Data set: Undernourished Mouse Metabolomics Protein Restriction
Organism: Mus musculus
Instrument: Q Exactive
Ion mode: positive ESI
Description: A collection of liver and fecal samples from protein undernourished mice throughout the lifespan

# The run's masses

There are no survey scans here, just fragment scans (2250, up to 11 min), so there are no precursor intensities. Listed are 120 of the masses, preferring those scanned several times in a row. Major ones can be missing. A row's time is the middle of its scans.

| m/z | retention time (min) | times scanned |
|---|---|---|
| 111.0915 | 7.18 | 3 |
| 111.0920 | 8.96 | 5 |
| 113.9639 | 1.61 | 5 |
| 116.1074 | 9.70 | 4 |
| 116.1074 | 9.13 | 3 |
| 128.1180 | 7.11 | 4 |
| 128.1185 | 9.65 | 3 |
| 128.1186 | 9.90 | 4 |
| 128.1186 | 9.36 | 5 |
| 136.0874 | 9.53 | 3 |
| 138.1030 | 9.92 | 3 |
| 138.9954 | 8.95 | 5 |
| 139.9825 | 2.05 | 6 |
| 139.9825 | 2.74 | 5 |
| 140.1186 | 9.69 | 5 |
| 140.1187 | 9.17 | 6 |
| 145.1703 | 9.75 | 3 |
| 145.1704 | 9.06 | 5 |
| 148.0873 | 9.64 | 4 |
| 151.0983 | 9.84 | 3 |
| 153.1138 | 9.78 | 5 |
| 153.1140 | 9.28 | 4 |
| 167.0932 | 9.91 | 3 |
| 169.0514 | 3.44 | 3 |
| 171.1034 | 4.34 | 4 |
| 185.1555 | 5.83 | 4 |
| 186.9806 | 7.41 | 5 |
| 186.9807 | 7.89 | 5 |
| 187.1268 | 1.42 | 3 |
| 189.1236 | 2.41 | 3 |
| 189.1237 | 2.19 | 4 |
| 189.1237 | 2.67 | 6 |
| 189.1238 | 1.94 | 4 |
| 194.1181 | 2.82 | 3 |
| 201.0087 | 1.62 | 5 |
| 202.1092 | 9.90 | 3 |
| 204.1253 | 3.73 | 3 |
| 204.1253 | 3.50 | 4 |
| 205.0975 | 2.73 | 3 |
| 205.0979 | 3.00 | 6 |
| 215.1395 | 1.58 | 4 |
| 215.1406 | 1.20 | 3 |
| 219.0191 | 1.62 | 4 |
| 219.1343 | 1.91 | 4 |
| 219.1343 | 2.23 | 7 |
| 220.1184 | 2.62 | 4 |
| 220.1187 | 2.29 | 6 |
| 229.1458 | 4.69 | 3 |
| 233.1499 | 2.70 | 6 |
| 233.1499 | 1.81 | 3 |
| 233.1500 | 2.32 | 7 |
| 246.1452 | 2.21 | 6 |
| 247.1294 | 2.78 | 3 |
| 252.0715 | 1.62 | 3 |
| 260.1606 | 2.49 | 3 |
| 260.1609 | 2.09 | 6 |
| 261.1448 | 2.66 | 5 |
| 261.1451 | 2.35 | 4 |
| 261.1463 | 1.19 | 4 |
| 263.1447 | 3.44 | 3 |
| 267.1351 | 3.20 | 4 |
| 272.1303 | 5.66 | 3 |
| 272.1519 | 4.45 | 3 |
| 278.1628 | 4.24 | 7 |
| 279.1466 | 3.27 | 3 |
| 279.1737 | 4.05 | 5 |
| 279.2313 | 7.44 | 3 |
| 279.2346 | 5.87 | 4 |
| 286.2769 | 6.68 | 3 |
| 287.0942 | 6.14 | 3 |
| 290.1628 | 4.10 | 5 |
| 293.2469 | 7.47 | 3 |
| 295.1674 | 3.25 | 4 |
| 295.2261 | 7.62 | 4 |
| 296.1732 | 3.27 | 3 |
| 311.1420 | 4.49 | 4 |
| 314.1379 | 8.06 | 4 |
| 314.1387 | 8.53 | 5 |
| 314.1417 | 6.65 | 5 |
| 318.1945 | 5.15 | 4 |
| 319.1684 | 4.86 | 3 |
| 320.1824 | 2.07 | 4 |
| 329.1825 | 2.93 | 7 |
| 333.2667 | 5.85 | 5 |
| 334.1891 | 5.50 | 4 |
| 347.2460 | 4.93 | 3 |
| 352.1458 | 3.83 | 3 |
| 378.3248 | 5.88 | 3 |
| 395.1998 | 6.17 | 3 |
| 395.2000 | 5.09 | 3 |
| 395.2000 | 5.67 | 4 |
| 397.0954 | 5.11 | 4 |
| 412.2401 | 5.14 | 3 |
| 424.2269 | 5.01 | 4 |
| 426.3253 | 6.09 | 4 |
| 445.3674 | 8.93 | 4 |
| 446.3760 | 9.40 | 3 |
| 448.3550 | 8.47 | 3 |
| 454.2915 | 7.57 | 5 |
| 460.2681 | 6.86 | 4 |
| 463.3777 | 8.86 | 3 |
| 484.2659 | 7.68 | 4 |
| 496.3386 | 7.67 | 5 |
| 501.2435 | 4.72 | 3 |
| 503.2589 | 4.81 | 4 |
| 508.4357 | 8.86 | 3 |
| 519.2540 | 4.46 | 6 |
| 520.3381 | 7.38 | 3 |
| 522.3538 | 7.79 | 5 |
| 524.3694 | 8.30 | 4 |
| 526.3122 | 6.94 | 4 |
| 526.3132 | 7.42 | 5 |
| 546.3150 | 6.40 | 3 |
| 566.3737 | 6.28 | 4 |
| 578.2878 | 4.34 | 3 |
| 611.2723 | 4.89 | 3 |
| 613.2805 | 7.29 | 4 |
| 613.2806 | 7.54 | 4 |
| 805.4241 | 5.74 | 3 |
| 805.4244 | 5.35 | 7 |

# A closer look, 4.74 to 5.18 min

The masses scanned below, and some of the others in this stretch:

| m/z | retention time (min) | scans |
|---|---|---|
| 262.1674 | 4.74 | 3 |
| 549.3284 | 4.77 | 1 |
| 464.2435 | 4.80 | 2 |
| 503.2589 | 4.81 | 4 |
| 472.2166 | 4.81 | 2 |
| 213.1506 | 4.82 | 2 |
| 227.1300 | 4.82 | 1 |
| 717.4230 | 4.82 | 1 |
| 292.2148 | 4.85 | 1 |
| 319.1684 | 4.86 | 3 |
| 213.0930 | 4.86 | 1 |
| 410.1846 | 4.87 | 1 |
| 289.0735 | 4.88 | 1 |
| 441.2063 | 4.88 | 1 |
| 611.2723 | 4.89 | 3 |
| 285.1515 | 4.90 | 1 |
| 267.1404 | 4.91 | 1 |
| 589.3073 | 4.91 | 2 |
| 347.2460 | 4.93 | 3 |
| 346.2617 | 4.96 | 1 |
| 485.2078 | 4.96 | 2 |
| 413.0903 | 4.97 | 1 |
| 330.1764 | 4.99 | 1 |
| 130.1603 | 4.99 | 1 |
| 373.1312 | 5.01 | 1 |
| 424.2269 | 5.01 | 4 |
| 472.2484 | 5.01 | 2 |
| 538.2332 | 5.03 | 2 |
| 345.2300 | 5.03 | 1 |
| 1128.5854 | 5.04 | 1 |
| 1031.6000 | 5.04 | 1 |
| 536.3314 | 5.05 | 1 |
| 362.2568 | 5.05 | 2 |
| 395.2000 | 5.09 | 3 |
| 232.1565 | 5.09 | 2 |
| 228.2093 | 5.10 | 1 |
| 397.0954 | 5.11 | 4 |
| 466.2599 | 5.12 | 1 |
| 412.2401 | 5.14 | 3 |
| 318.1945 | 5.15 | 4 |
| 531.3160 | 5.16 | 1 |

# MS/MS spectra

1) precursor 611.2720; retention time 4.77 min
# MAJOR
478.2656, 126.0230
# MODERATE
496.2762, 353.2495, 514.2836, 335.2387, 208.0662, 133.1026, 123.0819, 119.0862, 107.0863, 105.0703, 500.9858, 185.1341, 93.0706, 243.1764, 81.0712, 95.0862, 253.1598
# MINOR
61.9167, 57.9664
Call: Ion C26H47N2O10S2+, likely [M+NH4]+ of C26H43NO10S2; structure open. This scan alone may not settle the call.
Peaks:
  m/z 81.0712 C6H9+
  m/z 93.0706 C7H9+
  m/z 95.0862 C7H11+
  m/z 105.0703 C8H9+
  m/z 107.0863 C8H11+
  m/z 119.0862 C9H11+
  m/z 123.0819 C8H11O+
  m/z 126.0230 C2H8NO3S+
  m/z 133.1026 C10H13+
  m/z 496.2762 C23H46NO6S2+
  m/z 514.2836 C26H44NO7S+ (loss of H3NO3S)

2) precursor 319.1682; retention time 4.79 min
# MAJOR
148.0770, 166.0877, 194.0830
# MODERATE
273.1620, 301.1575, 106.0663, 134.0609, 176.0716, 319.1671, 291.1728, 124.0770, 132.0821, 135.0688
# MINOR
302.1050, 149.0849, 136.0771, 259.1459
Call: Ion C17H23N2O4+, likely [M+H]+ of C17H22N2O4; structure open. This scan alone may not settle the call.
Peaks:
  m/z 106.0663 C7H8N+
  m/z 124.0770 C7H10NO+
  m/z 132.0821 C9H10N+
  m/z 134.0609 C8H8NO+
  m/z 148.0770 C9H10NO+
  m/z 166.0877 C9H12NO2+
  m/z 176.0716 C10H10NO2+
  m/z 194.0830 C10H12NO3+
  m/z 273.1620 C16H21N2O2+ (loss of CH2O2)
  m/z 291.1728 C16H23N2O3+ (loss of CO)
  m/z 301.1575 C17H21N2O3+ (loss of H2O)
  m/z 319.1671 C17H23N2O4+ (precursor)

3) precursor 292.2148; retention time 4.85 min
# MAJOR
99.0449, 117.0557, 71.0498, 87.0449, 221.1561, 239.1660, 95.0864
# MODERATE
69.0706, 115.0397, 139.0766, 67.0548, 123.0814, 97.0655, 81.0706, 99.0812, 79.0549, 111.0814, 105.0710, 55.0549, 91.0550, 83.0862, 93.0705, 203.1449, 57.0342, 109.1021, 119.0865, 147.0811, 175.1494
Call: A weak lead: FA 14:1;O3, C14H26O5, [M+NH4]+.
Peaks:
  m/z 55.0549 C4H7+
  m/z 57.0342 C3H5O+
  m/z 67.0548 C5H7+
  m/z 69.0706 C5H9+
  m/z 71.0498 C4H7O+
  m/z 79.0549 C6H7+
  m/z 81.0706 C6H9+
  m/z 83.0862 C6H11+
  m/z 87.0449 C4H7O2+
  m/z 91.0550 C7H7+
  m/z 93.0705 C7H9+
  m/z 95.0864 C7H11+
  m/z 97.0655 C6H9O+
  m/z 99.0449 C5H7O2+
  m/z 99.0812 C6H11O+
  m/z 105.0710 C8H9+
  m/z 109.1021 C8H13+
  m/z 111.0814 C7H11O+
  m/z 115.0397 C5H7O3+
  m/z 117.0557 C5H9O3+
  m/z 119.0865 C9H11+
  m/z 123.0814 C8H11O+
  m/z 139.0766 C8H11O2+
  m/z 147.0811 C10H11O+
  m/z 175.1494 C13H19+
  m/z 203.1449 C14H19O+
  m/z 221.1561 C14H21O2+
  m/z 239.1660 C14H23O3+ (loss of 2 H2O + NH3)

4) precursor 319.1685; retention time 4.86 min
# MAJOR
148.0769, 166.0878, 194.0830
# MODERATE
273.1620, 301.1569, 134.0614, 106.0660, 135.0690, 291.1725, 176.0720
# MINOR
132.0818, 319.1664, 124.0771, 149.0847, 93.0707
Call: Ion C17H23N2O4+, likely [M+H]+ of C17H22N2O4; structure open. This scan alone may not settle the call.
Peaks:
  m/z 106.0660 C7H8N+
  m/z 124.0771 C7H10NO+
  m/z 132.0818 C9H10N+
  m/z 134.0614 C8H8NO+
  m/z 148.0769 C9H10NO+
  m/z 166.0878 C9H12NO2+
  m/z 176.0720 C10H10NO2+
  m/z 194.0830 C10H12NO3+
  m/z 273.1620 C16H21N2O2+ (loss of CH2O2)
  m/z 291.1725 C16H23N2O3+ (loss of CO)
  m/z 301.1569 C17H21N2O3+ (loss of H2O)
  m/z 319.1664 C17H23N2O4+ (precursor)

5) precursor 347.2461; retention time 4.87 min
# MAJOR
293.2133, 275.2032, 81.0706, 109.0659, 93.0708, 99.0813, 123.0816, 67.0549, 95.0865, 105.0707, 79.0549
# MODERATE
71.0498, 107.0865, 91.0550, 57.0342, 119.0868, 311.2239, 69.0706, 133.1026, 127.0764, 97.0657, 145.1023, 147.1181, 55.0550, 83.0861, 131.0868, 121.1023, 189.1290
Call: Ion C18H35O6+, likely [M+H]+ of C18H34O6; structure open. This scan alone may not settle the call.
Peaks:
  m/z 55.0550 C4H7+
  m/z 57.0342 C3H5O+
  m/z 67.0549 C5H7+
  m/z 69.0706 C5H9+
  m/z 71.0498 C4H7O+
  m/z 79.0549 C6H7+
  m/z 81.0706 C6H9+
  m/z 83.0861 C6H11+
  m/z 91.0550 C7H7+
  m/z 93.0708 C7H9+
  m/z 95.0865 C7H11+
  m/z 97.0657 C6H9O+
  m/z 99.0813 C6H11O+
  m/z 105.0707 C8H9+
  m/z 107.0865 C8H11+
  m/z 109.0659 C7H9O+
  m/z 119.0868 C9H11+
  m/z 121.1023 C9H13+
  m/z 123.0816 C8H11O+
  m/z 127.0764 C7H11O2+
  m/z 131.0868 C10H11+
  m/z 133.1026 C10H13+
  m/z 145.1023 C11H13+
  m/z 147.1181 C11H15+
  m/z 189.1290 C13H17O+
  m/z 275.2032 C18H27O2+
  m/z 293.2133 C18H29O3+ (loss of 3 H2O)
  m/z 311.2239 C18H31O4+ (loss of 2 H2O)

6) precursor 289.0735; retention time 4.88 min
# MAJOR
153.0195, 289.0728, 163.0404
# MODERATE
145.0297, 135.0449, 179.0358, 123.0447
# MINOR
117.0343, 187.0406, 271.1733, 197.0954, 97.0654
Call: Likely Eriodictyol, O=C1CC(c2ccc(O)c(O)c2)Oc2cc(O)cc(O)c21 or a close isomer (C15H12O6, [M+H]+). Class: Linear 1,3-diarylpropanoids.
Peaks:
  m/z 117.0343 C8H5O+
  m/z 123.0447 C7H7O2+
  m/z 135.0449 C8H7O2+
  m/z 145.0297 C9H5O2+
  m/z 153.0195 C7H5O4+
  m/z 163.0404 C9H7O3+
  m/z 179.0358 C9H7O4+
  m/z 289.0728 C15H13O6+ (precursor)
Candidates for C15H12O6 [M+H]+, with the chance of each:
  Eriodictyol, O=C1CC(c2ccc(O)c(O)c2)Oc2cc(O)cc(O)c21: 46%
  2',3,4,4',6'-pentahydroxychalcone, O=C(C=Cc1ccc(O)c(O)c1)c1c(O)cc(O)cc1O: 22%
  not listed: 32%

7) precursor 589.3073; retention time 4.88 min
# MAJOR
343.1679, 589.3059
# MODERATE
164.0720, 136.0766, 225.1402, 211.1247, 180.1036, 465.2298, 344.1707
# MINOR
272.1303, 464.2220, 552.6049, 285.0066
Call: [M+H]+ of C33H40N4O6; best candidate, uncertain: C=CC1=C(C)C(CC2=NC(=Cc3[nH]c(CC4NC(=O)C(C)=C4CC)c(C)c3CCC(=O)O)C(CCC(=O)O)=C2C)NC1=O. Class: Tetrapyrroles and derivatives.
Peaks:
  m/z 136.0766 C8H10NO+
  m/z 164.0720 C9H10NO2+
  m/z 180.1036 C10H14NO2+
  m/z 211.1247 C14H15N2+
  m/z 225.1402 C15H17N2+
  m/z 272.1303 C16H18NO3+
  m/z 465.2298 C28H33O6+
  m/z 589.3059 C33H41N4O6+ (precursor)
Candidates for C33H40N4O6 [M+H]+, with the chance of each:
  C=CC1=C(C)C(CC2=NC(=Cc3[nH]c(CC4NC(=O)C(C)=C4CC)c(C)c3CCC(=O)O)C(CCC(=O)O)=C2C)NC1=O: 63%
  not listed: 37%

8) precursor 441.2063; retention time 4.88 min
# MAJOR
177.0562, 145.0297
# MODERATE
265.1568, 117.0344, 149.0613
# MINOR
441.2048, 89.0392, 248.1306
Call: Likely Diferuloyl putrescine, COc1cc(C=CC(=O)NCCCCNC(=O)C=Cc2ccc(O)c(OC)c2)ccc1O (C24H28N2O6, [M+H]+). Class: Cinnamic acids and derivatives. This scan alone may not settle the call.
Peaks:
  m/z 117.0344 C8H5O+
  m/z 145.0297 C9H5O2+
  m/z 149.0613 C9H9O2+
  m/z 177.0562 C10H9O3+ feruloyl acylium
  m/z 441.2048 C24H29N2O6+ (precursor)
Candidates for C24H28N2O6 [M+H]+, with the chance of each:
  Diferuloyl putrescine, COc1cc(C=CC(=O)NCCCCNC(=O)C=Cc2ccc(O)c(OC)c2)ccc1O: 75%
  not listed: 25%

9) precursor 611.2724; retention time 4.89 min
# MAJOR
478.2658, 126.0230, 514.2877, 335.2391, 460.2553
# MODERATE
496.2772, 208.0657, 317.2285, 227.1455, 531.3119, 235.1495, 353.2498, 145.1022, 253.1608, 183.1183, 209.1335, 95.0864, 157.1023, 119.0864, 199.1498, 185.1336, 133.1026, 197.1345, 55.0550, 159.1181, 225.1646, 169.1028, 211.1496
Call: Ion C26H47N2O10S2+, likely [M+NH4]+ of C26H43NO10S2; structure open. This scan alone may not settle the call.
Peaks:
  m/z 55.0550 C4H7+
  m/z 95.0864 C7H11+
  m/z 119.0864 C9H11+
  m/z 126.0230 C2H8NO3S+
  m/z 133.1026 C10H13+
  m/z 145.1022 C11H13+
  m/z 157.1023 C12H13+
  m/z 159.1181 C12H15+
  m/z 185.1336 C14H17+
  m/z 208.0657 C7H14NO4S+
  m/z 225.1646 C17H21+
  m/z 496.2772 C23H46NO6S2+
  m/z 514.2877 C26H44NO7S+ (loss of H3NO3S)
  m/z 531.3119 C26H47N2O7S+ (loss of SO3)

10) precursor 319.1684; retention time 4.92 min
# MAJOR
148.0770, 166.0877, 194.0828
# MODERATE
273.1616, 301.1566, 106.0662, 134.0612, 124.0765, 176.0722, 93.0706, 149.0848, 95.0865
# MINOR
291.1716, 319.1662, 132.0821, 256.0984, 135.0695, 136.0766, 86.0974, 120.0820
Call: Ion C17H23N2O4+, likely [M+H]+ of C17H22N2O4; structure open. This scan alone may not settle the call.
Peaks:
  m/z 93.0706 C7H9+
  m/z 95.0865 C7H11+
  m/z 106.0662 C7H8N+
  m/z 124.0765 C7H10NO+
  m/z 132.0821 C9H10N+
  m/z 134.0612 C8H8NO+
  m/z 148.0770 C9H10NO+
  m/z 166.0877 C9H12NO2+
  m/z 176.0722 C10H10NO2+
  m/z 194.0828 C10H12NO3+
  m/z 256.0984 C15H14NO3+
  m/z 273.1616 C16H21N2O2+ (loss of CH2O2)
  m/z 291.1716 C16H23N2O3+ (loss of CO)
  m/z 301.1566 C17H21N2O3+ (loss of H2O)
  m/z 319.1662 C17H23N2O4+ (precursor)

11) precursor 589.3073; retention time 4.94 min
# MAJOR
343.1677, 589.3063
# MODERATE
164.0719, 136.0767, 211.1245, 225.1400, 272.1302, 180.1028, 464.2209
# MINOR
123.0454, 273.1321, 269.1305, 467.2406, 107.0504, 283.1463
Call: [M+H]+ of C33H40N4O6; best candidate, uncertain: C=CC1=C(C)C(CC2=NC(=Cc3[nH]c(CC4NC(=O)C(C)=C4CC)c(C)c3CCC(=O)O)C(CCC(=O)O)=C2C)NC1=O. Class: Tetrapyrroles and derivatives.
Peaks:
  m/z 123.0454 C7H7O2+
  m/z 136.0767 C8H10NO+
  m/z 164.0719 C9H10NO2+
  m/z 180.1028 C10H14NO2+
  m/z 211.1245 C14H15N2+
  m/z 225.1400 C15H17N2+
  m/z 272.1302 C16H18NO3+
  m/z 589.3063 C33H41N4O6+ (precursor)
Candidates for C33H40N4O6 [M+H]+, with the chance of each:
  C=CC1=C(C)C(CC2=NC(=Cc3[nH]c(CC4NC(=O)C(C)=C4CC)c(C)c3CCC(=O)O)C(CCC(=O)O)=C2C)NC1=O: 62%
  not listed: 38%

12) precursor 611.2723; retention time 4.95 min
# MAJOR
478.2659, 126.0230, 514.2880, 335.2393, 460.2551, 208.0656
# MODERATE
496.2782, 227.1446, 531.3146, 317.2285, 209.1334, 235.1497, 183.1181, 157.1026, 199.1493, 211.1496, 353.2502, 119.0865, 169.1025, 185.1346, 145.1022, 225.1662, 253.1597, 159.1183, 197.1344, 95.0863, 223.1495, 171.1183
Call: Ion C26H47N2O10S2+, likely [M+NH4]+ of C26H43NO10S2; structure open. This scan alone may not settle the call.
Peaks:
  m/z 95.0863 C7H11+
  m/z 119.0865 C9H11+
  m/z 126.0230 C2H8NO3S+
  m/z 145.1022 C11H13+
  m/z 157.1026 C12H13+
  m/z 159.1183 C12H15+
  m/z 169.1025 C13H13+
  m/z 171.1183 C13H15+
  m/z 183.1181 C14H15+
  m/z 199.1493 C15H19+
  m/z 208.0656 C7H14NO4S+
  m/z 496.2782 C23H46NO6S2+
  m/z 514.2880 C26H44NO7S+ (loss of H3NO3S)
  m/z 531.3146 C26H47N2O7S+ (loss of SO3)

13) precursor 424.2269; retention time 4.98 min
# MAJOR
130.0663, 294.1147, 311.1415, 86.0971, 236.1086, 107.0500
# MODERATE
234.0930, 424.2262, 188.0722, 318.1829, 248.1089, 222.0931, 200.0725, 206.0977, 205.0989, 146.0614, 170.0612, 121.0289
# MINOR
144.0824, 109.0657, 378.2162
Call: Ion C24H30N3O4+, likely [M+H]+ of C24H29N3O4; structure open. Class: Carboxylic acids and derivatives. This scan alone may not settle the call.
Peaks:
  m/z 86.0971 C5H12N+
  m/z 107.0500 C7H7O+
  m/z 121.0289 C7H5O2+
  m/z 130.0663 C9H8N+
  m/z 144.0824 C10H10N+
  m/z 146.0614 C9H8NO+
  m/z 170.0612 C11H8NO+
  m/z 188.0722 C11H10NO2+
  m/z 200.0725 C12H10NO2+
  m/z 205.0989 C11H13N2O2+
  m/z 206.0977 C15H12N+
  m/z 222.0931 C15H12NO+
  m/z 234.0930 C16H12NO+
  m/z 236.1086 C16H14NO+
  m/z 248.1089 C17H14NO+
  m/z 294.1147 C18H16NO3+
  m/z 424.2262 C24H30N3O4+ (precursor)

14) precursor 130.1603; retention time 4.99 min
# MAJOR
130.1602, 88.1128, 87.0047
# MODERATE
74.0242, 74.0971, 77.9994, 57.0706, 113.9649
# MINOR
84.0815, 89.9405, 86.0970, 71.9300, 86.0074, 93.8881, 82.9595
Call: Ion formula probably C8H20N+. This scan alone may not settle the call.
Peaks:
  m/z 57.0706 C4H9+ (loss of C4H11N)
  m/z 74.0971 C4H12N+ (loss of C4H8)
  m/z 86.0970 C5H12N+ (loss of C3H8)
  m/z 88.1128 C5H14N+ (loss of C3H6)
  m/z 130.1602 C8H20N+ (precursor)

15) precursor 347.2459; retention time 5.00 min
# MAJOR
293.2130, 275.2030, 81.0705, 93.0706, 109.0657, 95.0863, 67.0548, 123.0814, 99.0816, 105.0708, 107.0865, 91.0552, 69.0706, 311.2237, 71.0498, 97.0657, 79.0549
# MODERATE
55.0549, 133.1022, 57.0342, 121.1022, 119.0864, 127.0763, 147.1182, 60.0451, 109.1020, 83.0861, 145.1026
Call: The ion is C18H35O6+. Another ion of the same compound would help confirm this.
Peaks:
  m/z 55.0549 C4H7+
  m/z 57.0342 C3H5O+
  m/z 67.0548 C5H7+
  m/z 69.0706 C5H9+
  m/z 71.0498 C4H7O+
  m/z 79.0549 C6H7+
  m/z 81.0705 C6H9+
  m/z 83.0861 C6H11+
  m/z 91.0552 C7H7+
  m/z 93.0706 C7H9+
  m/z 95.0863 C7H11+
  m/z 97.0657 C6H9O+
  m/z 99.0816 C6H11O+
  m/z 105.0708 C8H9+
  m/z 107.0865 C8H11+
  m/z 109.0657 C7H9O+
  m/z 109.1020 C8H13+
  m/z 119.0864 C9H11+
  m/z 121.1022 C9H13+
  m/z 123.0814 C8H11O+
  m/z 127.0763 C7H11O2+
  m/z 133.1022 C10H13+
  m/z 145.1026 C11H13+
  m/z 147.1182 C11H15+
  m/z 275.2030 C18H27O2+
  m/z 293.2130 C18H29O3+ (loss of 3 H2O)
  m/z 311.2237 C18H31O4+ (loss of 2 H2O)

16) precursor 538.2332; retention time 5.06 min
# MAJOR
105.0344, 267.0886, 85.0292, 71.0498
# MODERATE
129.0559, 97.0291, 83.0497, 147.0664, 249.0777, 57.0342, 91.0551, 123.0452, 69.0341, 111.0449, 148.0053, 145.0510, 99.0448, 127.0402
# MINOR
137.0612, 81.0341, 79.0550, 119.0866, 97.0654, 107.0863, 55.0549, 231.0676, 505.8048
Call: Ion C26H36NO11+, likely [M+NH4]+ of C26H32O11; structure open.
Peaks:
  m/z 57.0342 C3H5O+
  m/z 69.0341 C4H5O+
  m/z 71.0498 C4H7O+
  m/z 81.0341 C5H5O+
  m/z 83.0497 C5H7O+
  m/z 85.0292 C4H5O2+
  m/z 91.0551 C7H7+
  m/z 97.0291 C5H5O2+
  m/z 99.0448 C5H7O2+
  m/z 105.0344 C7H5O+
  m/z 111.0449 C6H7O2+
  m/z 123.0452 C7H7O2+
  m/z 127.0402 C6H7O3+
  m/z 129.0559 C6H9O3+
  m/z 137.0612 C8H9O2+
  m/z 145.0510 C6H9O4+
  m/z 147.0664 C6H11O4+
  m/z 249.0777 C13H13O5+
  m/z 267.0886 C13H15O6+

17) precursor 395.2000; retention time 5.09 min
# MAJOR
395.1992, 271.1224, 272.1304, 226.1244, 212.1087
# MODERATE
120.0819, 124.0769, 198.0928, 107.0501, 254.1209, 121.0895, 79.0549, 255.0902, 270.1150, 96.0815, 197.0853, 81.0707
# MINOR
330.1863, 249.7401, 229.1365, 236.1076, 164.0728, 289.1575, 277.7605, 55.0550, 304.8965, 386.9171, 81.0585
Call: Ion formula probably C23H27N2O4+. This scan alone may not settle the call.
Peaks:
  m/z 55.0550 C4H7+
  m/z 79.0549 C6H7+
  m/z 81.0707 C6H9+
  m/z 96.0815 C6H10N+
  m/z 107.0501 C7H7O+
  m/z 120.0819 C8H10N+
  m/z 124.0769 C7H10NO+
  m/z 164.0728 C9H10NO2+
  m/z 198.0928 C13H12NO+
  m/z 212.1087 C14H14NO+
  m/z 226.1244 C15H16NO+
  m/z 229.1365 C14H17N2O+
  m/z 236.1076 C16H14NO+
  m/z 254.1209 C16H16NO2+
  m/z 270.1150 C16H16NO3+
  m/z 272.1304 C16H18NO3+
  m/z 395.1992 C23H27N2O4+ (precursor)

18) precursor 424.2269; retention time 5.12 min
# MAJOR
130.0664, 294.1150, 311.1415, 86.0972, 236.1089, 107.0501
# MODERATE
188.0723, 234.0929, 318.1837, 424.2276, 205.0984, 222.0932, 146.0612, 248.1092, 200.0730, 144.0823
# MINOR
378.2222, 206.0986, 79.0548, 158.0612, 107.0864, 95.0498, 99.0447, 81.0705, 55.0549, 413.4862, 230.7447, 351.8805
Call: Ion C24H30N3O4+, likely [M+H]+ of C24H29N3O4; structure open. Class: Carboxylic acids and derivatives. This scan alone may not settle the call.
Peaks:
  m/z 79.0548 C6H7+
  m/z 86.0972 C5H12N+
  m/z 95.0498 C6H7O+
  m/z 107.0501 C7H7O+
  m/z 107.0864 C8H11+
  m/z 130.0664 C9H8N+
  m/z 144.0823 C10H10N+
  m/z 146.0612 C9H8NO+
  m/z 158.0612 C10H8NO+
  m/z 188.0723 C11H10NO2+
  m/z 200.0730 C12H10NO2+
  m/z 205.0984 C11H13N2O2+
  m/z 206.0986 C15H12N+
  m/z 222.0932 C15H12NO+
  m/z 234.0929 C16H12NO+
  m/z 236.1089 C16H14NO+
  m/z 248.1092 C17H14NO+
  m/z 294.1150 C18H16NO3+
  m/z 378.2222 C23H28N3O2+ (loss of CH2O2)
  m/z 424.2276 C24H30N3O4+ (precursor)

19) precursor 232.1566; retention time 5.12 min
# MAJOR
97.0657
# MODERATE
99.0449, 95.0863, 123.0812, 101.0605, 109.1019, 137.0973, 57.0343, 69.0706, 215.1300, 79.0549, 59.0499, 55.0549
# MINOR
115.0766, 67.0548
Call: Ion formula probably C11H22NO4+. This scan alone may not settle the call.
Peaks:
  m/z 55.0549 C4H7+
  m/z 57.0343 C3H5O+
  m/z 59.0499 C3H7O+
  m/z 69.0706 C5H9+
  m/z 79.0549 C6H7+
  m/z 95.0863 C7H11+
  m/z 97.0657 C6H9O+
  m/z 99.0449 C5H7O2+
  m/z 101.0605 C5H9O2+
  m/z 109.1019 C8H13+
  m/z 115.0766 C6H11O2+
  m/z 123.0812 C8H11O+
  m/z 137.0973 C9H13O+
  m/z 215.1300 C11H19O4+ (loss of NH3)

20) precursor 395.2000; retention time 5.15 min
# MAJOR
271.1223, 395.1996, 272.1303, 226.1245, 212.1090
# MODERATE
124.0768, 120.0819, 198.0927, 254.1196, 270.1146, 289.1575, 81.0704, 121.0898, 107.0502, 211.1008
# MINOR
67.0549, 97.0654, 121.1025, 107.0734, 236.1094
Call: Ion formula probably C23H27N2O4+. This scan alone may not settle the call.
Peaks:
  m/z 67.0549 C5H7+
  m/z 81.0704 C6H9+
  m/z 107.0502 C7H7O+
  m/z 120.0819 C8H10N+
  m/z 124.0768 C7H10NO+
  m/z 198.0927 C13H12NO+
  m/z 212.1090 C14H14NO+
  m/z 226.1245 C15H16NO+
  m/z 254.1196 C16H16NO2+
  m/z 270.1146 C16H16NO3+
  m/z 272.1303 C16H18NO3+
  m/z 395.1996 C23H27N2O4+ (precursor)

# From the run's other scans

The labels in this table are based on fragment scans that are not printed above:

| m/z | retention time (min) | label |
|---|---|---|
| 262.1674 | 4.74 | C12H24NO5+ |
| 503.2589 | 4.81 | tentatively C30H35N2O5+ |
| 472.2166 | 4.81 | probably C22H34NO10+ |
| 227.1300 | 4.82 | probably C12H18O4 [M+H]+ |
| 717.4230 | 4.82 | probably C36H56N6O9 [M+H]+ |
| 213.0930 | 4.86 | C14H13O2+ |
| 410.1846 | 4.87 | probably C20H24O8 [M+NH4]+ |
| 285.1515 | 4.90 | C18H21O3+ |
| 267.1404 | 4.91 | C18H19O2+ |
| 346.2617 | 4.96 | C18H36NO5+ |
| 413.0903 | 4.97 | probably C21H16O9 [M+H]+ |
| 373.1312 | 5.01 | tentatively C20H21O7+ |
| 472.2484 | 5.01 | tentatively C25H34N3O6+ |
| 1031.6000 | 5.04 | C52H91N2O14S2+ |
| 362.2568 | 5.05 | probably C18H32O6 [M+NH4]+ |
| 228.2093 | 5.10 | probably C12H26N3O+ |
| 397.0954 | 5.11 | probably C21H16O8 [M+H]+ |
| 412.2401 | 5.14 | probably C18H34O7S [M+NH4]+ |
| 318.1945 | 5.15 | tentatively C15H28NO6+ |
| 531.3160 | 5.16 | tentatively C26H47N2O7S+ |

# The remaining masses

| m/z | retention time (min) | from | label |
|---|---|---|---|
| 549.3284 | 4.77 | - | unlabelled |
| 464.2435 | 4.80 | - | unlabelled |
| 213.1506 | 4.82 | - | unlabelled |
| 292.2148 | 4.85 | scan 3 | tentatively FA 14:1;O3, C14H26O5 [M+NH4]+ |
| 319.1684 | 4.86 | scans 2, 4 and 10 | probably C17H22N2O4 [M+H]+ |
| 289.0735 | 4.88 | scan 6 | likely Eriodictyol or an isomer, C15H12O6 [M+H]+ |
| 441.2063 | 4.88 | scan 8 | likely Diferuloyl putrescine, C24H28N2O6 [M+H]+ |
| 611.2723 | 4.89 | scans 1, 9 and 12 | probably C26H43NO10S2 [M+NH4]+ |
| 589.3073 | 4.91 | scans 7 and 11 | tentatively C=CC1=C(C)C(CC2=NC(=Cc3[nH]c(CC4NC(=O)C(C)=C4CC)c(C)c3CCC(=O)O)C(CCC(=O)O)=C2C)NC1=O, C33H40N4O6 [M+H]+ |
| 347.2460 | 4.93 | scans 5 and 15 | probably C18H34O6 [M+H]+ |
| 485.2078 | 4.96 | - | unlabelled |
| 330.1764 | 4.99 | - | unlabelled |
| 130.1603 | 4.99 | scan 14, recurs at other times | tentatively C8H20N+ (perhaps background, or a peak's tail) |
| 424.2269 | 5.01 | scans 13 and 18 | probably C24H29N3O4 [M+H]+ |
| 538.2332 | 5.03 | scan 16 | probably C26H32O11 [M+NH4]+ |
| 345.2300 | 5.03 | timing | probably [M+H]+ of the molecule that gives 362.2568 (C18H32O6) |
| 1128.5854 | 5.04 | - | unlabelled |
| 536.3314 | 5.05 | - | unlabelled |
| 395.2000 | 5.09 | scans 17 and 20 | tentatively C23H27N2O4+ |
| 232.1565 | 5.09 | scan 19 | tentatively C11H22NO4+ |
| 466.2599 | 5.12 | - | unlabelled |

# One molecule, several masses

- At 5.05 min, 2 masses probably come from one molecule, C18H32O6: 362.2568 [M+NH4]+ and 345.2300 [M+H]+.